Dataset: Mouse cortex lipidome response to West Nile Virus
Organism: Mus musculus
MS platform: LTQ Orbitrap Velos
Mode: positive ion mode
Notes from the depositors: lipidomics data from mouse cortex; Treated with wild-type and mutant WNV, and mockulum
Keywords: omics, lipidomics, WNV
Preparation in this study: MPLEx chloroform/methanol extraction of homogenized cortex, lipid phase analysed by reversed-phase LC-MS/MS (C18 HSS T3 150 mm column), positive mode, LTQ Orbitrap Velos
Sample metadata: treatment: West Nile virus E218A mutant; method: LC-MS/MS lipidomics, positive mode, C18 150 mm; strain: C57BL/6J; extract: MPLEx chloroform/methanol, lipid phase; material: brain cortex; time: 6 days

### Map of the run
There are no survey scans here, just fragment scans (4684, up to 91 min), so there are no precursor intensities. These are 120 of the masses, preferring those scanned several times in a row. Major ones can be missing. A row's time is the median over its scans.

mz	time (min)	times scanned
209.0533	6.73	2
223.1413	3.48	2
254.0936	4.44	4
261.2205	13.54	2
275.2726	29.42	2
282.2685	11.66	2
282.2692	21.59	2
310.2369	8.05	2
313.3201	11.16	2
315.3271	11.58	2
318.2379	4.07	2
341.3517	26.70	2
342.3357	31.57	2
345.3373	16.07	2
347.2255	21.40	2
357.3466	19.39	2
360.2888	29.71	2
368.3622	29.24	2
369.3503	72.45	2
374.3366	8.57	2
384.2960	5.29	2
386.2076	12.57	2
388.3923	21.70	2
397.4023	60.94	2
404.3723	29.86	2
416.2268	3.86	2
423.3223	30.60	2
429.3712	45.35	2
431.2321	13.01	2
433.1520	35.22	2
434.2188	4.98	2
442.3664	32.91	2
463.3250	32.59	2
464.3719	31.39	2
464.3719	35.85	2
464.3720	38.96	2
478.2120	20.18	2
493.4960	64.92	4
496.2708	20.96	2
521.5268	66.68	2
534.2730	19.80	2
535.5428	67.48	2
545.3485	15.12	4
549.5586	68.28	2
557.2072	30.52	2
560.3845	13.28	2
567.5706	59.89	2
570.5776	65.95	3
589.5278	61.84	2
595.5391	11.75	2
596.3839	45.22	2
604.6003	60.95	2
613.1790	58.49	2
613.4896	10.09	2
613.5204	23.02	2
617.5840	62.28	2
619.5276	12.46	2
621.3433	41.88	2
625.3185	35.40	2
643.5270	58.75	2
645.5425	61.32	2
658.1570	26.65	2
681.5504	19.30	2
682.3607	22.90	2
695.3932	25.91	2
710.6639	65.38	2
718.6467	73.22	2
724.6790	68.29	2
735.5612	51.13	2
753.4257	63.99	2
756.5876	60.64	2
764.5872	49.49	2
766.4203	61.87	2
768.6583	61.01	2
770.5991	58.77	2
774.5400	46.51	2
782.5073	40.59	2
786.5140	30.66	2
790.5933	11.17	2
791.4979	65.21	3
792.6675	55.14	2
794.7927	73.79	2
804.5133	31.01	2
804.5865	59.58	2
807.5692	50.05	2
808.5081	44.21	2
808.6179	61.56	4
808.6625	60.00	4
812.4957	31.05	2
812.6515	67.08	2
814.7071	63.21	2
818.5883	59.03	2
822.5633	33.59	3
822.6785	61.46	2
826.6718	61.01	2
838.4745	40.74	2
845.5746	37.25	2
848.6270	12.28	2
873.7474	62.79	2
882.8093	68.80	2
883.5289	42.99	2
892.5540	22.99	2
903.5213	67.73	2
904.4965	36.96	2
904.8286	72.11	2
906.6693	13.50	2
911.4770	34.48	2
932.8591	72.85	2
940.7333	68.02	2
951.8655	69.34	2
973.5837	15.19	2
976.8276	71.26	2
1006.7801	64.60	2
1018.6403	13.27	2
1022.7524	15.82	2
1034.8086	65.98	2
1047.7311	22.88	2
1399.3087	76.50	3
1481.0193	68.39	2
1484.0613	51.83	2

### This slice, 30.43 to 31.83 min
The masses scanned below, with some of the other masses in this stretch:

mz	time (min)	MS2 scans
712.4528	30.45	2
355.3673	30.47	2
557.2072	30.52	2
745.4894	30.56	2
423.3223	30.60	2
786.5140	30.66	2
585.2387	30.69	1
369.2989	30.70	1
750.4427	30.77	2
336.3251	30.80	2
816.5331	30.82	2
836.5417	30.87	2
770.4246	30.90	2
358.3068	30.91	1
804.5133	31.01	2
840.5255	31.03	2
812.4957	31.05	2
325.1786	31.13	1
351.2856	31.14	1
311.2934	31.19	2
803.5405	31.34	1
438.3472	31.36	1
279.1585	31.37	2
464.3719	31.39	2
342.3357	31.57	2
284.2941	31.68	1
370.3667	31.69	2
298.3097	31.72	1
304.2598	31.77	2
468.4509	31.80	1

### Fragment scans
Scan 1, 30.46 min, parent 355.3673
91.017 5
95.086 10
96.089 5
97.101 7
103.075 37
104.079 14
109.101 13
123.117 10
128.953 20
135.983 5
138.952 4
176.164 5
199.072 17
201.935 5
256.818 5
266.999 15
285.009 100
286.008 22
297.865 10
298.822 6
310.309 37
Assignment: Reads as siloxane background ion.

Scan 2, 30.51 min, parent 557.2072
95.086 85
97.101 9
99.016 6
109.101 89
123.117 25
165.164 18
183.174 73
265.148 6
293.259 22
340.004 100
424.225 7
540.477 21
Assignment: Low-mass fragments fit 165.164 C12H21+, 123.117 C9H15+, 109.101 C8H13+, 97.101 C7H13+, 95.086 C7H11+.

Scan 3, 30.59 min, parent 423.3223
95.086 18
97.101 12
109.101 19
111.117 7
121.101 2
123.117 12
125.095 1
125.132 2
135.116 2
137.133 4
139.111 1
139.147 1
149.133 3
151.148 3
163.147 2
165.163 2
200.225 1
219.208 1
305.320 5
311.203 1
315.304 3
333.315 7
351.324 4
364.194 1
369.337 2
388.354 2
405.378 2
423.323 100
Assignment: Ion C27H44NaO2+, likely [M+Na]+ of C27H44O2; structure open. This ion alone may not settle the call.
Peak assignments: 95.086: C7H11+ | 97.101: C7H13+ | 109.101: C8H13+ | 111.117: C8H15+ | 121.101: C9H13+ | 123.117: C9H15+ | 125.095: C8H13O+ | 125.132: C9H17+ | 135.116: C10H15+ | 137.133: C10H17+ | 139.111: C9H15O+ | 139.147: C10H19+ | 149.133: C11H17+ | 151.148: C11H19+ | 163.147: C12H19+ | 165.163: C12H21+ | 305.320: C22H41+ (loss of C5H3NaO2) | 315.304: C23H39+ (loss of C4H5NaO2) | 333.315: C23H41O+ (loss of C4H3NaO) | 423.323: C27H44NaO2+ precursor

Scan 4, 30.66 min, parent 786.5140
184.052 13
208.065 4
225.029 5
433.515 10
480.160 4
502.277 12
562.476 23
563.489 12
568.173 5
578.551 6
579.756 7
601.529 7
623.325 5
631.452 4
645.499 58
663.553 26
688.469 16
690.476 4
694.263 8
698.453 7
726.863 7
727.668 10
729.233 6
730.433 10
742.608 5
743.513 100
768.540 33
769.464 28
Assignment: Neutral losses: HNCO to 743.513, C2H8NO4P to 645.499.

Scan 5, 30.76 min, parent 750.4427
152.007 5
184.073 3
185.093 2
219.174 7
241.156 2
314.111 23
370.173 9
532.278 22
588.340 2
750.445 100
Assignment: Ion C44H61N3NaO6+, likely [M+Na]+ of C44H61N3O6; structure open.
Peak assignments: 152.007: C3H3N3NaO3+ | 185.093: C11H14NaO+ | 219.174: C15H23O+ | 241.156: C15H22NaO+ | 314.111: C14H17N3NaO4+ | 370.173: C18H25N3NaO4+ | 750.445: C44H61N3NaO6+ precursor
Possible structures for C44H61N3O6 [M+Na]+ (probability): CC(C)(C)c1cc(Cn2c(=O)n(Cc3cc(C(C)(C)C)c(O)c(C(C)(C)C)c3)c(=O)n(Cc3cc(C(C)(C)C)c(O)c(C(C)(C)C)c3)c2=O)ccc1O (0.24) | CCCCc1cc(O)ccc1Cn1c(=O)n(Cc2cc(CCCC)c(O)c(CCCC)c2)c(=O)n(Cc2cc(CCCC)c(O)c(CCCC)c2)c1=O (0.03) | not listed (0.73)

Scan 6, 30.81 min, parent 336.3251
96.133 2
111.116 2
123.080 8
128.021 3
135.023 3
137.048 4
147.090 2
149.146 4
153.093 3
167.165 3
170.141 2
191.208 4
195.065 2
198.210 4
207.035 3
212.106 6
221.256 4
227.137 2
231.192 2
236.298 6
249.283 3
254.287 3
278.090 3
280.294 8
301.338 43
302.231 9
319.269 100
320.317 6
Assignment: The ion is C22H42NO+. This scan alone may not settle the call. Some main peaks are unassigned, so the spectrum may be mixed.

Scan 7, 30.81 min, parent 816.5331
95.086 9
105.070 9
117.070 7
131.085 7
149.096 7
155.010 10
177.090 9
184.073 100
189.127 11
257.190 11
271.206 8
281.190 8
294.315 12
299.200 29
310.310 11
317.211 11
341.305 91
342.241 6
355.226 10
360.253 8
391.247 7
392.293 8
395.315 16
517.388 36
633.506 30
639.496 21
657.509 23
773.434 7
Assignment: Low-mass fragments fit 149.096 C10H13O+, 131.085 C10H11+, 117.070 C9H9+, 105.070 C8H9+, 95.086 C7H11+.

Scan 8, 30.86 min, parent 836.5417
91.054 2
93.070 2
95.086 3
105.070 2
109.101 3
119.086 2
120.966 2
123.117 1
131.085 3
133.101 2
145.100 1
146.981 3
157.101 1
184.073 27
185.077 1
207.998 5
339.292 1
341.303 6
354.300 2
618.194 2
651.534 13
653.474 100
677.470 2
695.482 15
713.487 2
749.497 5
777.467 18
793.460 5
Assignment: Probably PS 40:6, C46H78NO10P, as [M+H]+.
Peak assignments: 184.073: C5H15NO4P+ | 341.303: C21H41O3+ | 695.482: C43H68O5P+ | 777.467: C43H70O10P+ (loss of C3H9N)

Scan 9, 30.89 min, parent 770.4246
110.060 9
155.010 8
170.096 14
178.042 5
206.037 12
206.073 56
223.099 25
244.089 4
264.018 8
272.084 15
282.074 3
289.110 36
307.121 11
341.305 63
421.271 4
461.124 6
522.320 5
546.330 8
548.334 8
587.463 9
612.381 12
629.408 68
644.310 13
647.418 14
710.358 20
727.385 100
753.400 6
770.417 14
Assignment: Neutral losses: C2H8NO4P to 629.408. Low-mass fragments fit 170.096 C12H12N+, 110.060 C6H8NO+.

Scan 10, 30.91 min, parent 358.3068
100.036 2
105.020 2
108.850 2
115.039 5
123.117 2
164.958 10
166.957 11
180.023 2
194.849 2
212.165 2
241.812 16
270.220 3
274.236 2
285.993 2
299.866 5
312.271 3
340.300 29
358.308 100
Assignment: The ion is C22H41NNaO+. This ion alone may not settle the call.

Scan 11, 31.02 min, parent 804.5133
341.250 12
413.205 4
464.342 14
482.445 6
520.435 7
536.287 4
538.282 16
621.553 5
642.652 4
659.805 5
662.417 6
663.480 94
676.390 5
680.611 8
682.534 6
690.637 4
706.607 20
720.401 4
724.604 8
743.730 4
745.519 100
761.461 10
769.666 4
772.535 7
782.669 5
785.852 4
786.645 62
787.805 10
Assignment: Ion formula probably C45H75NO9P+. This scan alone may not settle the call.

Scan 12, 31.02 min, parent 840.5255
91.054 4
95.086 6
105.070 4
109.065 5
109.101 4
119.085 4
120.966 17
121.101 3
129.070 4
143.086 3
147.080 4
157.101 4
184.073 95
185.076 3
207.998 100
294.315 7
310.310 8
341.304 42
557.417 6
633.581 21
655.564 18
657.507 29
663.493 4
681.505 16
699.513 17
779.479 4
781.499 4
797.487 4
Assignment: Low-mass fragments fit 109.065 C7H9O+, 95.086 C7H11+.

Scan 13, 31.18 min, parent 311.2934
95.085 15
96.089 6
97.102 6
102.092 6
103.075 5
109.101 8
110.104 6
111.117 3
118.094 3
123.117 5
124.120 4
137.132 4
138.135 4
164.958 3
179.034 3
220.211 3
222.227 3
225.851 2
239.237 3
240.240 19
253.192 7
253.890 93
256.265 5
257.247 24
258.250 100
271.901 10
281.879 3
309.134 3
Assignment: The ion is C20H39O2+. This scan alone may not settle the call. Some main peaks are unassigned, so the spectrum may be mixed.

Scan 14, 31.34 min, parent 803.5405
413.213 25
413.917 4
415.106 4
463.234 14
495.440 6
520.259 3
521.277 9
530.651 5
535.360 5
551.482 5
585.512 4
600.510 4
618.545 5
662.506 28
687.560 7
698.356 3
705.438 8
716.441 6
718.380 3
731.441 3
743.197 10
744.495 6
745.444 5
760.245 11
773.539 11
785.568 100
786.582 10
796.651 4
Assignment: Ion formula probably C48H76NaO8+.

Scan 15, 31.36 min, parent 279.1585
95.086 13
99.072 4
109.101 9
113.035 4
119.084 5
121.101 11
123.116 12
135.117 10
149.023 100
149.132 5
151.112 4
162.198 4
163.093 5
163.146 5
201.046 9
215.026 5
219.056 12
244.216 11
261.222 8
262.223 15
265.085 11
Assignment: Ion C16H23O4+, likely [M+H]+ of C16H22O4; structure open. This scan alone may not settle the call.
Peak assignments: 95.086: C7H11+ (loss of C9H12O4) | 109.101: C8H13+ (loss of C8H10O4) | 121.101: C9H13+ (loss of C7H10O4) | 123.116: C9H15+ (loss of C7H8O4) | 135.117: C10H15+ (loss of C6H8O4) | 149.023: C8H5O3+ (loss of C8H18O) | 149.132: C11H17+ (loss of C5H6O4)

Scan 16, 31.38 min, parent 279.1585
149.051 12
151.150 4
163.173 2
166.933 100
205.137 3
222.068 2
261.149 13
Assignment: The ion is C16H23O4+. This scan alone may not settle the call. Some main peaks are unassigned, so the spectrum may be mixed.

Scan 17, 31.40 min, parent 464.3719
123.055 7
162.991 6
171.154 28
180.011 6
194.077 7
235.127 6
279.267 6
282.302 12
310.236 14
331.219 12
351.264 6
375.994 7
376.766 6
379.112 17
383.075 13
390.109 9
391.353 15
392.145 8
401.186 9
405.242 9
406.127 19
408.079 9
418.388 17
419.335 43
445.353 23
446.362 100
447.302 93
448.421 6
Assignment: Ion formula probably C28H50NO4+.

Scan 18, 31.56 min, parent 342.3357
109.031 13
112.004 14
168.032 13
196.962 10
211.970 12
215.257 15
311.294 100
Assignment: The ion is C21H44NO2+.
Peak assignments: 311.294: C20H39O2+ (loss of CH5N)

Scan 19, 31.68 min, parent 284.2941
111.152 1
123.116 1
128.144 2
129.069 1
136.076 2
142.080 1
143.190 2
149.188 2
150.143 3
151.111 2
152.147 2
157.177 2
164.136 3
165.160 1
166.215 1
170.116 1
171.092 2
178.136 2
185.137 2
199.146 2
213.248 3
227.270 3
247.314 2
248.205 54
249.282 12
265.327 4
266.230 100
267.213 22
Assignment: Ion formula probably C18H38NO+. Some main peaks are unassigned, so the spectrum may be mixed.

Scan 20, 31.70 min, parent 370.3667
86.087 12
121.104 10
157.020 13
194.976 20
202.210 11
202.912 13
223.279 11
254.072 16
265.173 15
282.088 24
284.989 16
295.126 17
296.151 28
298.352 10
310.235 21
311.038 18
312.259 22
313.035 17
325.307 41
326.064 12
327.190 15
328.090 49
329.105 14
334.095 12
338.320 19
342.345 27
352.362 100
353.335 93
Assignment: Ion formula probably C23H48NO2+. Some main peaks are unassigned, so the spectrum may be mixed.

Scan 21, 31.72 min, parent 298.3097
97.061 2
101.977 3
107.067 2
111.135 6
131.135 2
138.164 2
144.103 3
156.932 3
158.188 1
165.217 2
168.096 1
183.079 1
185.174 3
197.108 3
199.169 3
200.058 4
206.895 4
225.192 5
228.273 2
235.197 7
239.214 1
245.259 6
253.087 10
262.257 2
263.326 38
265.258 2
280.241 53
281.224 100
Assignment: Ion formula probably C19H40NO+.

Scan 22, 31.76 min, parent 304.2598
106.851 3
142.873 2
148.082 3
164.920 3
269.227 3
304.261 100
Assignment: The ion is C18H35NNaO+. This ion alone may not settle the call.

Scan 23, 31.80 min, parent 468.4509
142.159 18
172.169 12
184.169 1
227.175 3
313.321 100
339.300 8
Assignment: Ion formula probably C28H58N3O2+.
Peak assignments: 142.159: C9H20N+ | 172.169: C10H22NO+ | 313.321: C19H41N2O+ (loss of C9H17NO) | 339.300: C20H39N2O2+ (loss of C8H19N)

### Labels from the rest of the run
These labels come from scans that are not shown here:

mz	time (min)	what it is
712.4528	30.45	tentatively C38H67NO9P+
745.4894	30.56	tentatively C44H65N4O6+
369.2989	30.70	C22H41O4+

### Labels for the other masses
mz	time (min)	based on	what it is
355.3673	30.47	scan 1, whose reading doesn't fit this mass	no label
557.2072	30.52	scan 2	no label
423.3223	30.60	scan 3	probably C27H44O2 [M+Na]+
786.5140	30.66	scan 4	no label
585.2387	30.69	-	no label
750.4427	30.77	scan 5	probably C44H61N3O6 [M+Na]+
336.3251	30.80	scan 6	probably C22H42NO+ (the spectrum may be mixed)
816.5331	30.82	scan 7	no label
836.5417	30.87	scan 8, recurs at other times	likely PS 40:6, C46H78NO10P [M+H]+ (perhaps background, or a peak's tail)
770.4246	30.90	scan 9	no label
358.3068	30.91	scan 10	probably C22H41NNaO+
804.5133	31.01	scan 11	tentatively C45H75NO9P+
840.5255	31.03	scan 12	no label
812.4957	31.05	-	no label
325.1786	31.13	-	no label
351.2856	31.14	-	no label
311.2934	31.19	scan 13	probably C20H39O2+ (the spectrum may be mixed)
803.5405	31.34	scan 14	tentatively C48H76NaO8+
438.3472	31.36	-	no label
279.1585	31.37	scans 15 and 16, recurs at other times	probably C16H22O4 [M+H]+ (perhaps background, or a peak's tail)
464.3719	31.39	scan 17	tentatively C28H50NO4+
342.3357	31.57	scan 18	C21H44NO2+
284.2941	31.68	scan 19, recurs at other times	tentatively C18H38NO+ (the spectrum may be mixed) (perhaps background, or a peak's tail)
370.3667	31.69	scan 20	tentatively C23H48NO2+ (the spectrum may be mixed)
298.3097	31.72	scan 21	tentatively C19H40NO+
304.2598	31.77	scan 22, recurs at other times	probably C18H35NNaO+ (perhaps background, or a peak's tail)
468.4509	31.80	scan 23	tentatively C28H58N3O2+